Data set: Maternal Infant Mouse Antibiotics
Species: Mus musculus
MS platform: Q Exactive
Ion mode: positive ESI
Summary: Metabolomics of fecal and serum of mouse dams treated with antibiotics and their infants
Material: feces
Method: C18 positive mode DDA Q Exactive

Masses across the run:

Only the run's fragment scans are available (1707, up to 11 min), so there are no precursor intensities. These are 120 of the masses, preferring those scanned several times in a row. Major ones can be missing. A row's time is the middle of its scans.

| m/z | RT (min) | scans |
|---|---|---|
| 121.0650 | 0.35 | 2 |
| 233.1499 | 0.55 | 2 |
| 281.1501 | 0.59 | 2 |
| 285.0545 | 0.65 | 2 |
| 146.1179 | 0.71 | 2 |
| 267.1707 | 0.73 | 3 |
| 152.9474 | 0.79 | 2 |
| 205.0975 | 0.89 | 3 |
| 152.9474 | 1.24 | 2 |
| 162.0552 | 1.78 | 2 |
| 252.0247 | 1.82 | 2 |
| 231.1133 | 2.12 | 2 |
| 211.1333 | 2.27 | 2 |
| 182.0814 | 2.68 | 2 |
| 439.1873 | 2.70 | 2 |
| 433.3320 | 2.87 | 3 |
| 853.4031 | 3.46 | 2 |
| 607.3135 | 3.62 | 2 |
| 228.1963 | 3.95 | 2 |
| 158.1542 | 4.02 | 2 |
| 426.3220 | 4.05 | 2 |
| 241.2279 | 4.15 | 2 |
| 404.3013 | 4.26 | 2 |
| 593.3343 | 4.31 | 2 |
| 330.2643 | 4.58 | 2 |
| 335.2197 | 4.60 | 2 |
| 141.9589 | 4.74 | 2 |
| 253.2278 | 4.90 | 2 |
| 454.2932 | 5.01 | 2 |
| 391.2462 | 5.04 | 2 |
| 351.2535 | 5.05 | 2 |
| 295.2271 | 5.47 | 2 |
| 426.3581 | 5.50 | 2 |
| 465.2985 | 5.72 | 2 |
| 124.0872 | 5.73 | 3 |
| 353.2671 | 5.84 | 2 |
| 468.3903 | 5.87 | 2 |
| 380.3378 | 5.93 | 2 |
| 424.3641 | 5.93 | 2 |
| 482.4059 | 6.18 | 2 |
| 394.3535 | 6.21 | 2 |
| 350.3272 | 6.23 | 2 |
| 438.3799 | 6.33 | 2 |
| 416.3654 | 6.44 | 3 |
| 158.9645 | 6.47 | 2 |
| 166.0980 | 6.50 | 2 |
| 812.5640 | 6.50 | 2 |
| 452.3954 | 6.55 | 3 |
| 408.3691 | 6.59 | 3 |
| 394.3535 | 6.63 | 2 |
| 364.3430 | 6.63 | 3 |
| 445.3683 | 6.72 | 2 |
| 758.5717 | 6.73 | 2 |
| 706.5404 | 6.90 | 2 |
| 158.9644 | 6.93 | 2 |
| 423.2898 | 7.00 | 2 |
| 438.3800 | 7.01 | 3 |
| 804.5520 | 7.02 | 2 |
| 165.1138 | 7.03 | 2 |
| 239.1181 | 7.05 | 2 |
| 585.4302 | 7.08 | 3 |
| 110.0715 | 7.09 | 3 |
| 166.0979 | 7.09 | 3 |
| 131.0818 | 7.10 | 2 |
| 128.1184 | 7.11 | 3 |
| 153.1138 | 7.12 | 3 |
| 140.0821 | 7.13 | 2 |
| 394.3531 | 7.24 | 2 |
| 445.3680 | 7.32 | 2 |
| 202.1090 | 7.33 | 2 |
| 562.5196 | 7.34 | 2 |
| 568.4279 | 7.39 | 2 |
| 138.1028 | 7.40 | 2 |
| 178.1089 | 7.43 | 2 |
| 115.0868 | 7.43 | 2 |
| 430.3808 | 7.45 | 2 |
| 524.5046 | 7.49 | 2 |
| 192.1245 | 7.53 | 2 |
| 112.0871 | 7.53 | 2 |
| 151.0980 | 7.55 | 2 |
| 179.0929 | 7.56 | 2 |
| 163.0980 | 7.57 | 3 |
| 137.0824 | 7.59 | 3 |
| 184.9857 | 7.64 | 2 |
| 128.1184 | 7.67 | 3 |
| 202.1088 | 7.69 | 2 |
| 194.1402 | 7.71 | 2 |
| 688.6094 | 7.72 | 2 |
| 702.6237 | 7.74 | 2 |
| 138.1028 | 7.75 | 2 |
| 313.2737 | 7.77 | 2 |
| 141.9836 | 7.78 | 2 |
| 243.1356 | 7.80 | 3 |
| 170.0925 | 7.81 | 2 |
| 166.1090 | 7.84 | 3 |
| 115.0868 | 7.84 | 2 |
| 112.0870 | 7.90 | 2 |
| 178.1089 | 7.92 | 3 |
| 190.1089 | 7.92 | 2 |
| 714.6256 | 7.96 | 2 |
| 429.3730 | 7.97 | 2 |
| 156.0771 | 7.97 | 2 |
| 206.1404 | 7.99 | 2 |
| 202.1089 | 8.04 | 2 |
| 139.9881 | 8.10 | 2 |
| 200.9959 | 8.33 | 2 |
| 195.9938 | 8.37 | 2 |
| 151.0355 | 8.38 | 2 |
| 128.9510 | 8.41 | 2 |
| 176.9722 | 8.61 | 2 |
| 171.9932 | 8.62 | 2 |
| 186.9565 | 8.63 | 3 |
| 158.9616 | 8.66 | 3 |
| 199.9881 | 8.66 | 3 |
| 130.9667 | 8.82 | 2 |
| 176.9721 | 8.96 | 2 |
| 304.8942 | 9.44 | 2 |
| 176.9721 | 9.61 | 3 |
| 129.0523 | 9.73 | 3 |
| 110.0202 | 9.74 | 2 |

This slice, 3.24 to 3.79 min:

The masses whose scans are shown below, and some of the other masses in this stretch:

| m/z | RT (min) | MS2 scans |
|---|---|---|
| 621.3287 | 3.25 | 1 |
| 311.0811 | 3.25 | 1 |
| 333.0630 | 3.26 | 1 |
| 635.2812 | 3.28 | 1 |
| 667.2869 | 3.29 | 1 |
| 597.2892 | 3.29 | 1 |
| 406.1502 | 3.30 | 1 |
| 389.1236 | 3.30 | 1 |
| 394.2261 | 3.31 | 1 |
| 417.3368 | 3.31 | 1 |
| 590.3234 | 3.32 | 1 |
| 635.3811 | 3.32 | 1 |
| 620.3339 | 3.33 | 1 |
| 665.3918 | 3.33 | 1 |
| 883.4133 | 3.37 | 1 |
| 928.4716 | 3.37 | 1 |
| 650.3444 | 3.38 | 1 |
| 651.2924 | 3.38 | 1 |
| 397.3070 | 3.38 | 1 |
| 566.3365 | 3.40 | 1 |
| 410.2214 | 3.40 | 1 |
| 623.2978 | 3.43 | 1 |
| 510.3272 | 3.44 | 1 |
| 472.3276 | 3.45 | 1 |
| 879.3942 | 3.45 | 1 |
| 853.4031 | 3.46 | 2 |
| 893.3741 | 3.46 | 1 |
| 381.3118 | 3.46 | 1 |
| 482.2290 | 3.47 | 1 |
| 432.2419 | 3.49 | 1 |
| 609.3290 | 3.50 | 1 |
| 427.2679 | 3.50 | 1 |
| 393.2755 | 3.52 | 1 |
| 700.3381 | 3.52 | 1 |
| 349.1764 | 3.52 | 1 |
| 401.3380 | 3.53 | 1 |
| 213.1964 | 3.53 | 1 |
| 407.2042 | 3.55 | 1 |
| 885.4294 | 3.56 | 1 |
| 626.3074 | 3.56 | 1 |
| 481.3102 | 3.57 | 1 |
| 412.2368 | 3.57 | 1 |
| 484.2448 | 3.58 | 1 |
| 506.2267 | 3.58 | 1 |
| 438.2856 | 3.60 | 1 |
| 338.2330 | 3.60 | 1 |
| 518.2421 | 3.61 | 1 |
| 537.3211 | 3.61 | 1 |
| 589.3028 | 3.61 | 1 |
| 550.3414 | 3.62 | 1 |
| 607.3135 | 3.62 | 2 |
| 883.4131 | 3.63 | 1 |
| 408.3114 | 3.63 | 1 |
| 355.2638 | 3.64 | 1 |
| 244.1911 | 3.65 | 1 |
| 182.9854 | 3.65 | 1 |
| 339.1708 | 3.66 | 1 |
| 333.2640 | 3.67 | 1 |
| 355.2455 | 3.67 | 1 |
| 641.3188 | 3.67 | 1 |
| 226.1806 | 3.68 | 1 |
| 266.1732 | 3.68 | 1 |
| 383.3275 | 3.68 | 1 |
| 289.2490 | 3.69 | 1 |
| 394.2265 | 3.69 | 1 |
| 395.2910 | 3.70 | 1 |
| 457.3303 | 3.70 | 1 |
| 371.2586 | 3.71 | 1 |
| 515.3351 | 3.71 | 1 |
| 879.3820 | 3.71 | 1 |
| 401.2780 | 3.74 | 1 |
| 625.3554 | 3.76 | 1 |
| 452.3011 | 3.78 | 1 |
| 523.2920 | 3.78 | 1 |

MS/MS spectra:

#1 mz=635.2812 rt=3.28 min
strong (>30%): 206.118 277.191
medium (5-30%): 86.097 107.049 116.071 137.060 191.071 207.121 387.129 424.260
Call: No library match. No formula scored well. Fragments with one fitting formula: 116.071 C5H10NO2+, 107.049 C7H7O+, 86.097 C5H12N+.

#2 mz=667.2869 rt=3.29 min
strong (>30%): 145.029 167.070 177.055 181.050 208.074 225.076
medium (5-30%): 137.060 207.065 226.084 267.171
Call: Tentative composition C35H43N2O11+. A better scan would help confirm this.
Peak formulas, by exact mass:
- 137.060 C8H9O2+
- 145.029 C9H5O2+
- 167.070 C9H11O3+
- 177.055 C10H9O3+
- 181.050 C9H9O4+
- 207.065 C11H11O4+
- 208.074 C11H12O4+•
- 225.076 C11H13O5+
- 226.084 C11H14O5+•
- 267.171 C14H23N2O3+

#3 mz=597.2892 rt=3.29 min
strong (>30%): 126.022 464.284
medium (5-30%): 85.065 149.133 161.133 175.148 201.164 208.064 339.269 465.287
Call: Likely Taurochenodeoxycholic acid 3-sulfate, CC(CCC(=O)NCCS(=O)(=O)O)C1CCC2C3C(O)CC4CC(OS(=O)(=O)O)CCC4(C)C3CCC12C or a close isomer (C26H45NO9S2, [M+NH4]+). Likely class: Steroids and steroid derivatives.
Peak formulas, by exact mass:
- 85.065 C5H9O+
- 126.022 C2H8NO3S+
- 149.133 C11H17+
- 161.133 C12H17+
- 175.148 C13H19+
- 201.164 C15H21+
- 208.064 C7H14NO4S+
- 339.269 C24H35O+
Structure candidates for C26H45NO9S2 [M+NH4]+, most likely first:
- 0.38 Taurochenodeoxycholic acid 3-sulfate, CC(CCC(=O)NCCS(=O)(=O)O)C1CCC2C3C(O)CC4CC(OS(=O)(=O)O)CCC4(C)C3CCC12C
- 0.12 Taurochenodeoxycholic acid 7-sulfate, CC(CCC(=O)NCCS(=O)(=O)O)C1CCC2C3C(OS(=O)(=O)O)CC4CC(O)CCC4(C)C3CCC12C
- 0.09 taurodeoxycholic acid 3-sulfate, CC(CCC(=O)NCCS(=O)(=O)O)C1CCC2C3CCC4CC(OS(=O)(=O)O)CCC4(C)C3CC(O)C12C
- 0.41 other

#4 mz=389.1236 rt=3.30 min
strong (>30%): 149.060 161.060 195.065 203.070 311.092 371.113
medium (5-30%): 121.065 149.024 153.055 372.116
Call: Composition C20H21O8+; not identified further.
Peak formulas, by exact mass:
- 121.065 C8H9O+
- 149.024 C8H5O3+
- 149.060 C9H9O2+
- 153.055 C8H9O3+
- 161.060 C10H9O2+
- 195.065 C10H11O4+
- 203.070 C12H11O3+
- 311.092 C18H15O5+ (C2H6O3 lost)
- 371.113 C20H19O7+ (H2O lost)

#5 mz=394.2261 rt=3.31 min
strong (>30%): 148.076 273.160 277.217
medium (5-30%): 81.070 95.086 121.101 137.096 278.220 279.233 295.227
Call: Tentative composition C18H36NO6S+.
Peak formulas, by exact mass:
- 81.070 C6H9+
- 95.086 C7H11+
- 121.101 C9H13+
- 137.096 C9H13O+
- 148.076 C9H10NO+
- 295.227 C18H31O3+

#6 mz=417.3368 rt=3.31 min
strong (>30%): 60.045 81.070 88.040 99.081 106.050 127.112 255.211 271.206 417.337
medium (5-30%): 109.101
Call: Composition C27H45O3+; not identified further. Likely class: Steroids and steroid derivatives. A better scan would help confirm this.
Peak formulas, by exact mass:
- 81.070 C6H9+
- 99.081 C6H11O+
- 109.101 C8H13+
- 127.112 C8H15O+
- 255.211 C19H27+
- 271.206 C19H27O+
- 417.337 C27H45O3+ (precursor)

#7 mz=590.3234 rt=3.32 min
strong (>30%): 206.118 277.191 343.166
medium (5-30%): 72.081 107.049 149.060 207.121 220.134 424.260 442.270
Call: Tentative composition C30H50NNaO7P+. The call may need more than this one scan.
Peak formulas, by exact mass:
- 72.081 C4H10N+
- 107.049 C7H7O+
- 149.060 C9H9O2+
- 206.118 C12H16NO2+
- 220.134 C13H18NO2+
- 343.166 C15H29NaO5P+
- 424.260 C21H40NNaO4P+
- 442.270 C21H42NNaO5P+

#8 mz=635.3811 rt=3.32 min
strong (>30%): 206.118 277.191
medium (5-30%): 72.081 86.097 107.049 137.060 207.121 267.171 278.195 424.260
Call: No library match. Ranked ion formulas (unconfirmed): C36H51N4O6+ 0.17. Fragments with one fitting formula: 137.060 C8H9O2+, 107.049 C7H7O+, 86.097 C5H12N+, 72.081 C4H10N+.

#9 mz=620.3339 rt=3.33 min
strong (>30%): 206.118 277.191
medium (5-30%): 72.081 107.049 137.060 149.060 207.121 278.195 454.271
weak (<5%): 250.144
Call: Likely formula C35H45N3O7 ([M+H]+, ion C35H46N3O7+).
Peak formulas, by exact mass:
- 72.081 C4H10N+
- 107.049 C7H7O+
- 137.060 C8H9O2+
- 149.060 C9H9O2+
- 206.118 C12H16NO2+
- 250.144 C14H20NO3+
- 277.191 C16H25N2O2+
- 454.271 C26H36N3O4+
Structure candidates for C35H45N3O7 [M+H]+, most likely first:
- 0.11 COc1cc(CCC(=O)NCCCCN(CCCNC(=O)CCc2ccc(O)cc2)C(=O)CCc2ccc(O)cc2)ccc1O (in silico)
- 0.03 COc1cc(CCC(=O)N(CCCCNC(=O)CCc2ccc(O)cc2)CCCNC(=O)CCc2ccc(O)cc2)ccc1O (in silico)
- 0.86 other

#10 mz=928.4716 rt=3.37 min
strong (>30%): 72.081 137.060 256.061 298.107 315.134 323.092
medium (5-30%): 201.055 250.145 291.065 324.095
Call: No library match. No formula scored well. Fragments with one fitting formula: 72.081 C4H10N+.

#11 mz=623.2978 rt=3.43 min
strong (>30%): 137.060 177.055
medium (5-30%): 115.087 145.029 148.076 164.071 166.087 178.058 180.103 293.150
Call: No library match. Ranked ion formulas (unconfirmed): C34H43N2O9+ 0.16. Fragments with one fitting formula: 137.060 C8H9O2+, 115.087 C5H11N2O+.

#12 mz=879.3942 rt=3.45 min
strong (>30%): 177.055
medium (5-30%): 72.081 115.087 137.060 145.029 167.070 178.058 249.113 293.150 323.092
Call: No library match. No formula scored well. Fragments with one fitting formula: 115.087 C5H11N2O+, 72.081 C4H10N+.

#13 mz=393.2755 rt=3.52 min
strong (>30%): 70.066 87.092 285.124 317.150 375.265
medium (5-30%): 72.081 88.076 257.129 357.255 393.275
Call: Tentative composition C22H37N2O4+. A better scan would help confirm this.
Peak formulas, by exact mass:
- 70.066 C4H8N+
- 72.081 C4H10N+
- 87.092 C4H11N2+
- 88.076 C4H10NO+
- 357.255 C22H33N2O2+ (2 H2O lost)
- 375.265 C22H35N2O3+ (H2O lost)
- 393.275 C22H37N2O4+ (precursor)

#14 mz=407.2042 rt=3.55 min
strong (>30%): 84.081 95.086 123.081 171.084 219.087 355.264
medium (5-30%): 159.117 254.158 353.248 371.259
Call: Likely formula C18H34N2O4S2 ([M+H]+, ion C18H35N2O4S2+).
Peak formulas, by exact mass:
- 84.081 C5H10N+
- 95.086 C7H11+
- 123.081 C8H11O+
- 159.117 C12H15+
- 171.084 C9H15OS+
- 219.087 C10H19OS2+
- 254.158 C14H24NOS+

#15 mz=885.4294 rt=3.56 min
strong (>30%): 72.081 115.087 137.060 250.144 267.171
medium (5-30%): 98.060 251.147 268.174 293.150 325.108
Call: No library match. No formula scored well. Fragments with one fitting formula: 137.060 C8H9O2+, 115.087 C5H11N2O+, 98.060 C5H8NO+, 72.081 C4H10N+.

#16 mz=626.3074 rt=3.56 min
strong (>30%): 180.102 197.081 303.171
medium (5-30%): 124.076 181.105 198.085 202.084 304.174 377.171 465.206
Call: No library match. No formula scored well. Fragments with one fitting formula: 124.076 C7H10NO+.

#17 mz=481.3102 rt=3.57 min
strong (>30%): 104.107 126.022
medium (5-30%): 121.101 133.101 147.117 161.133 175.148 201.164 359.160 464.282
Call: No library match. Ranked ion formulas (unconfirmed): C26H45N2O4S+ 0.86. Under C26H45N2O4S+: assigned ions: 464.282 C26H42NO4S+, 201.164 C15H21+, 175.148 C13H19+, 161.133 C12H17+, 147.117 C11H15+, 133.101 C10H13+, 126.022 C2H8NO3S+, 121.101 C9H13+, 104.107 C5H14NO+.

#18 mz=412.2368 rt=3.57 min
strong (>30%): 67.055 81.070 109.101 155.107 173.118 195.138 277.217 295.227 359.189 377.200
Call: Tentative composition C18H38NO7S+. Another ion of the same compound would help confirm this.
Peak formulas, by exact mass:
- 67.055 C5H7+
- 81.070 C6H9+
- 109.101 C8H13+
- 155.107 C9H15O2+
- 173.118 C9H17O3+
- 195.138 C12H19O2+
- 359.189 C18H31O5S+ (2 H2O + NH3 lost)
- 377.200 C18H33O6S+ (H2O + NH3 lost)

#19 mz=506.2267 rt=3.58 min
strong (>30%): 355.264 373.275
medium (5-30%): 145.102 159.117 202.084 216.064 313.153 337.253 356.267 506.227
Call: Likely formula C26H33N3O6 ([M+Na]+, ion C26H33N3NaO6+).

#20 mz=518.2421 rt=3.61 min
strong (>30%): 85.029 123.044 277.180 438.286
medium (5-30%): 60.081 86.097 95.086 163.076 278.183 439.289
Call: Likely formula C24H39NO9S ([M+H]+, ion C24H40NO9S+). Likely class: Fatty Acyls.
Peak formulas, by exact mass:
- 60.081 C3H10N+
- 85.029 C4H5O2+
- 86.097 C5H12N+
- 95.086 C7H11+
- 123.044 C7H7O2+
- 163.076 C10H11O2+
- 277.180 C17H25O3+
- 438.286 C24H40NO6+ (SO3 lost)
Structure candidates for C24H39NO9S [M+H]+, most likely first:
- 0.16 C[N+](C)(C)CC(CC(=O)[O-])OC(=O)CCCCCCCCCCc1cc(O)cc(OS(=O)(=O)O)c1 (in silico)
- 0.84 other

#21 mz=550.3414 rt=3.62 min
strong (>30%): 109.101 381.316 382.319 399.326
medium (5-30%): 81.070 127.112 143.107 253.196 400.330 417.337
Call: Likely formula C27H48O8S ([M+NH4]+, ion C27H52NO8S+). Likely class: Steroids and steroid derivatives.
Peak formulas, by exact mass:
- 81.070 C6H9+
- 109.101 C8H13+
- 127.112 C8H15O+
- 143.107 C8H15O2+
- 253.196 C19H25+
Structure candidates for C27H48O8S [M+NH4]+, most likely first:
- 0.14 CC(CCCC(C)(O)COS(=O)(=O)O)C1CCC2C3C(O)CC4CC(O)CCC4(C)C3CC(O)C12C
- 0.06 5b-Cyprinol sulfate, CC(CCCC(CO)COS(=O)(=O)O)C1CCC2C3C(O)CC4CC(O)CCC4(C)C3CC(O)C12C
- 0.03 CC(CO)C(CCC(C)C1CCC2C3C(O)CC4CC(O)CCC4(C)C3CC(O)C12C)OS(=O)(=O)O (in silico)
- 0.77 other

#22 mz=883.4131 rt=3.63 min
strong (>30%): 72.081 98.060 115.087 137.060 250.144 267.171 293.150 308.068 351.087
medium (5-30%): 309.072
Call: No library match. No formula scored well. Fragments with one fitting formula: 137.060 C8H9O2+, 115.087 C5H11N2O+, 98.060 C5H8NO+, 72.081 C4H10N+.

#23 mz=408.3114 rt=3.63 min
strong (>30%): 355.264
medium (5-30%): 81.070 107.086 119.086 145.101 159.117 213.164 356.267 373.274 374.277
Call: [M+NH4]+ of C24H38O4; a weak lead is 7alpha-hydroxy-3-oxo-5beta-cholan-24-oate, CC(CCC(=O)O)C1CCC2C3C(O)CC4CC(=O)CCC4(C)C3CCC12C or something close to it. Likely class: Steroids and steroid derivatives.
Peak formulas, by exact mass:
- 81.070 C6H9+
- 107.086 C8H11+
- 119.086 C9H11+
- 145.101 C11H13+
- 159.117 C12H15+
- 213.164 C16H21+
- 355.264 C24H35O2+ (2 H2O + NH3 lost)
- 373.274 C24H37O3+ (H2O + NH3 lost)

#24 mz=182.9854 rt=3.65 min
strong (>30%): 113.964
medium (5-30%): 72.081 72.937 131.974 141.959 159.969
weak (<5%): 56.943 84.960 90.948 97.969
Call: Reads as inorganic or metal-containing ion.

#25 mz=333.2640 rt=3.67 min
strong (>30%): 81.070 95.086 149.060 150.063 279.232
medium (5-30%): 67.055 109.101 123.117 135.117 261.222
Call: Likely formula C18H36O5 ([M+H]+, ion C18H37O5+). Likely class: Fatty Acyls.
Peak formulas, by exact mass:
- 67.055 C5H7+
- 81.070 C6H9+
- 95.086 C7H11+
- 109.101 C8H13+
- 123.117 C9H15+
- 135.117 C10H15+
- 261.222 C18H29O+
- 279.232 C18H31O2+ (3 H2O lost)

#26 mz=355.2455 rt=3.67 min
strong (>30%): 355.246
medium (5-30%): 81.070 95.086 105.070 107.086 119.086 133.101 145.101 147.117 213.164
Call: Comes out with scan 25, and the two masses fit one molecule, C18H36O5, as [M+H]+ there and [M+Na]+ here. Without that clue: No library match. No formula scored well. Fragments with one fitting formula: 147.117 C11H15+, 145.101 C11H13+, 133.101 C10H13+, 119.086 C9H11+, 107.086 C8H11+, 105.070 C8H9+, 95.086 C7H11+, 81.070 C6H9+.

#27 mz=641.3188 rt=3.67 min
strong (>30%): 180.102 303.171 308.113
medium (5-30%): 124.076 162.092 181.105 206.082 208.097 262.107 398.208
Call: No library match. Ranked ion formulas (unconfirmed): C33H45N4O9+ 0.12. Fragments with one fitting formula: 124.076 C7H10NO+.

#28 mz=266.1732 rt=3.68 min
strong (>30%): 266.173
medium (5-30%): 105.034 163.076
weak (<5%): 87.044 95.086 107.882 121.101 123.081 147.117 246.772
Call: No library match. No formula scored well. Fragments with one fitting formula: 147.117 C11H15+, 121.101 C9H13+, 95.086 C7H11+, 87.044 C4H7O2+.

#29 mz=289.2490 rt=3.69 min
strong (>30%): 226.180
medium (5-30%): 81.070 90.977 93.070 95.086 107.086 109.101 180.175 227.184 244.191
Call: Tentative composition C15H33N2O3+.
Peak formulas, by exact mass:
- 81.070 C6H9+
- 93.070 C7H9+
- 95.086 C7H11+
- 107.086 C8H11+
- 109.101 C8H13+
- 180.175 C12H22N+
- 226.180 C13H24NO2+
- 244.191 C13H26NO3+ (C2H7N lost)
Structure candidates for C15H29NO3 [M+NH4]+, most likely first:
- 0.04 CCNC(=O)CCCCCCCCCCCC(=O)O (in silico)
- 0.04 Gly-C13:0, CCCCCCCCCCCCC(=O)NCC(=O)O
- 0.03 CN(C)C(=O)CCCCCCCCCCCC(=O)O (in silico)
- 0.89 other

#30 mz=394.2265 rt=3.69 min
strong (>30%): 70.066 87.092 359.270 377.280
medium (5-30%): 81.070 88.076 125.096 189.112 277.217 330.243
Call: Composition C18H36NO6S+; not identified further. A better scan would help confirm this.
Peak formulas, by exact mass:
- 81.070 C6H9+
- 125.096 C8H13O+
- 189.112 C9H17O4+

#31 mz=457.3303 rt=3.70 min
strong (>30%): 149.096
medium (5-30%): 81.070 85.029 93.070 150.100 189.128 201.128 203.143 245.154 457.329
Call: Tentative composition C29H45O4+.
Peak formulas, by exact mass:
- 81.070 C6H9+
- 85.029 C4H5O2+
- 93.070 C7H9+
- 149.096 C10H13O+
- 189.128 C13H17O+
- 201.128 C14H17O+
- 203.143 C14H19O+
- 245.154 C16H21O2+
- 457.329 C29H45O4+ (precursor)

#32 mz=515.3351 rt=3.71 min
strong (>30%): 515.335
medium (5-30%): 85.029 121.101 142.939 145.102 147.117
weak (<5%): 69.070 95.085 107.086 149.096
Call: Likely formula C29H48O6 ([M+Na]+, ion C29H48NaO6+). Another ion of the same compound would help confirm this.
Peak formulas, by exact mass:
- 69.070 C5H9+
- 85.029 C4H5O2+
- 95.085 C7H11+
- 107.086 C8H11+
- 121.101 C9H13+
- 145.102 C11H13+
- 147.117 C11H15+
- 149.096 C10H13O+
- 515.335 C29H48NaO6+ (precursor)

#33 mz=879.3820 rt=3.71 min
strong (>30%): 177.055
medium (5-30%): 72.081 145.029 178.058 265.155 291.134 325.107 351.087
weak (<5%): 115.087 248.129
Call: Tentative composition C48H55N4O12+.
Peak formulas, by exact mass:
- 72.081 C4H10N+
- 115.087 C5H11N2O+
- 145.029 C9H5O2+
- 177.055 C10H9O3+
- 248.129 C14H18NO3+
- 265.155 C14H21N2O3+
- 291.134 C15H19N2O4+
- 325.107 C19H17O5+
- 351.087 C20H15O6+

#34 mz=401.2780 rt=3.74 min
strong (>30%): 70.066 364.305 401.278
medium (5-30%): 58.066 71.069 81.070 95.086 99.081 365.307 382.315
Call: Likely formula C22H38N2O3 ([M+Na]+, ion C22H38N2NaO3+). Another ion of the same compound would help confirm this.
Peak formulas, by exact mass:
- 58.066 C3H8N+
- 70.066 C4H8N+
- 81.070 C6H9+
- 95.086 C7H11+
- 99.081 C6H11O+
- 401.278 C22H38N2NaO3+ (precursor)

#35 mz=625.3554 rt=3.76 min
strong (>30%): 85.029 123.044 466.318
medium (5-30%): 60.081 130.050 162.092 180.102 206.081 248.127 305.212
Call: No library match. No formula scored well. Fragments with one fitting formula: 130.050 C5H8NO3+, 123.044 C7H7O2+, 85.029 C4H5O2+, 60.081 C3H10N+.

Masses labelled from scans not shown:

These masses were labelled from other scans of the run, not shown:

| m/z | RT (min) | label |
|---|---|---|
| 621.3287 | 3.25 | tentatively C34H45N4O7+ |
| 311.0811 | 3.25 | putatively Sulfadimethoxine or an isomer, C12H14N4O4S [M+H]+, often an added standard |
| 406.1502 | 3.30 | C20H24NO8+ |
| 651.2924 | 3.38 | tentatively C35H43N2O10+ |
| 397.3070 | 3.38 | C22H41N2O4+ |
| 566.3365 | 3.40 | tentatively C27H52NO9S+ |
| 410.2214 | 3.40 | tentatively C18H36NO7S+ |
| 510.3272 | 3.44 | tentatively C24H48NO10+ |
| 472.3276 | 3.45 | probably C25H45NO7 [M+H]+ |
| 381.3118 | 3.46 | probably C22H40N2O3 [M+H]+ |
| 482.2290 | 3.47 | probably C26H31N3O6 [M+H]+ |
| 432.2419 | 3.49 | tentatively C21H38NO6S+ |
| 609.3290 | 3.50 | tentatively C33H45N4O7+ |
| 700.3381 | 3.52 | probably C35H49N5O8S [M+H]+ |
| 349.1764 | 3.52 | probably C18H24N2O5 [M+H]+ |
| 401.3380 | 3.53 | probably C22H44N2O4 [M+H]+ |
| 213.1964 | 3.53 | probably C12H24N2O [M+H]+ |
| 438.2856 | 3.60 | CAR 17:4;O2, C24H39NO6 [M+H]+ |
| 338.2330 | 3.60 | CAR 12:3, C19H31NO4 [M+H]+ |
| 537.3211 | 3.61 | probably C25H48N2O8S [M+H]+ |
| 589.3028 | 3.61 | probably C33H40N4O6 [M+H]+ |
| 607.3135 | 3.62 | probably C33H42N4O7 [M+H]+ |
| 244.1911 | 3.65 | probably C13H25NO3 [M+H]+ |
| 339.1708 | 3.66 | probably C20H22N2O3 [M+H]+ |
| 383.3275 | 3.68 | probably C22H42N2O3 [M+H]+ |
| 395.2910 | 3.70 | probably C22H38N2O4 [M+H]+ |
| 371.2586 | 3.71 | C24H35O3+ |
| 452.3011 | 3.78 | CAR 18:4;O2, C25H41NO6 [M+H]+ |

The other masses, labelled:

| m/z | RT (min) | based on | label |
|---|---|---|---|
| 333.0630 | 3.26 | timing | probably [M+Na]+ of the molecule that gives 311.0811 (putatively Sulfadimethoxine or an isomer), often an added standard |
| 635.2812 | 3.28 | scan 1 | unknown |
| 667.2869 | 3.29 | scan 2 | tentatively C35H43N2O11+ |
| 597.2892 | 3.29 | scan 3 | likely Taurochenodeoxycholic acid 3-sulfate or an isomer, C26H45NO9S2 [M+NH4]+ |
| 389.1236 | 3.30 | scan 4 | C20H21O8+ |
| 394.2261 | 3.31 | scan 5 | tentatively C18H36NO6S+ |
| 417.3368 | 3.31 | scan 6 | probably C27H45O3+ |
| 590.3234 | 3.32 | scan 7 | tentatively C30H50NNaO7P+ |
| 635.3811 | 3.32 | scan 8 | unknown |
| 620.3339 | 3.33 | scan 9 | probably C35H45N3O7 [M+H]+ |
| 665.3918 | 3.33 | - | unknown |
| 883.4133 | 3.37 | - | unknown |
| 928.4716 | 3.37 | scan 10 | unknown |
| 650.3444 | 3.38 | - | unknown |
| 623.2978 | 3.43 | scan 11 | unknown |
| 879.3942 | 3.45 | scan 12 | unknown |
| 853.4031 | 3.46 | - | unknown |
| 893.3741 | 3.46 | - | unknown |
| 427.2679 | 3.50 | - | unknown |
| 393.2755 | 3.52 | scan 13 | tentatively C22H37N2O4+ |
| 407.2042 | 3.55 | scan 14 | probably C18H34N2O4S2 [M+H]+ |
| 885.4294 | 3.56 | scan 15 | unknown |
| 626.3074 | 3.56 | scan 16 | unknown |
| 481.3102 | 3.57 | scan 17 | unknown |
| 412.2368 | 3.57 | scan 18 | tentatively C18H38NO7S+ |
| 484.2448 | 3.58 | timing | probably [M+H]+ of the molecule that gives 506.2267 (C26H33N3O6) |
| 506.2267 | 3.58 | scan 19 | probably C26H33N3O6 [M+Na]+ |
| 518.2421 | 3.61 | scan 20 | probably C24H39NO9S [M+H]+ |
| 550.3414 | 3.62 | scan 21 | probably C27H48O8S [M+NH4]+ |
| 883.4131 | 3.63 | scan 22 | unknown |
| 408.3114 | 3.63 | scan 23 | tentatively 7alpha-hydroxy-3-oxo-5beta-cholan-24-oate or an isomer, C24H38O4 [M+NH4]+ |
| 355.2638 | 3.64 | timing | probably [M+H-2H2O]+ of the molecule that gives 408.3114 (tentatively 7alpha-hydroxy-3-oxo-5beta-cholan-24-oate or an isomer) |
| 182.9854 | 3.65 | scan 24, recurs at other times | probably an inorganic or metal-containing ion (perhaps background, or a peak's tail) |
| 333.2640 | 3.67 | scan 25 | probably C18H36O5 [M+H]+ |
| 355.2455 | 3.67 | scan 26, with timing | probably [M+Na]+ of the molecule that gives 333.2640 (C18H36O5) |
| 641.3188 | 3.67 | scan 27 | unknown |
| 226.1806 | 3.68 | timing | probably [M+H-H2O]+ of the molecule that gives 244.1911 (C13H25NO3) |
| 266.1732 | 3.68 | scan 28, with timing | probably [M+Na]+ of the molecule that gives 244.1911 (C13H25NO3) |
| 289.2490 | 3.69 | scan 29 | tentatively C15H33N2O3+ |
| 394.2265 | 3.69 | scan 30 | probably C18H36NO6S+ |
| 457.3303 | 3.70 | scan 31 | tentatively C29H45O4+ |
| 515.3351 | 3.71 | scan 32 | probably C29H48O6 [M+Na]+ |
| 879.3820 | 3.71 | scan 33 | tentatively C48H55N4O12+ |
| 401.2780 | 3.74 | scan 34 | probably C22H38N2O3 [M+Na]+ |
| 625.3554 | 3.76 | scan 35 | unknown |
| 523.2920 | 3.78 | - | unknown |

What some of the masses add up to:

- At 3.25 min, 2 masses probably come from one molecule, putatively Sulfadimethoxine or an isomer (C12H14N4O4S), often an added standard: 311.0811 [M+H]+ and 333.0630 [M+Na]+.
- At 3.58 min, 2 masses probably come from one molecule, C26H33N3O6: 506.2267 [M+Na]+ and 484.2448 [M+H]+.
- At 3.63 min, 2 masses probably come from one molecule, tentatively 7alpha-hydroxy-3-oxo-5beta-cholan-24-oate or an isomer (C24H38O4): 408.3114 [M+NH4]+ and 355.2638 [M+H-2H2O]+.
- At 3.65 min, 3 masses probably come from one molecule, C13H25NO3: 244.1911 [M+H]+, 266.1732 [M+Na]+ and 226.1806 [M+H-H2O]+.
- At 3.67 min, 2 masses probably come from one molecule, C18H36O5: 333.2640 [M+H]+ and 355.2455 [M+Na]+.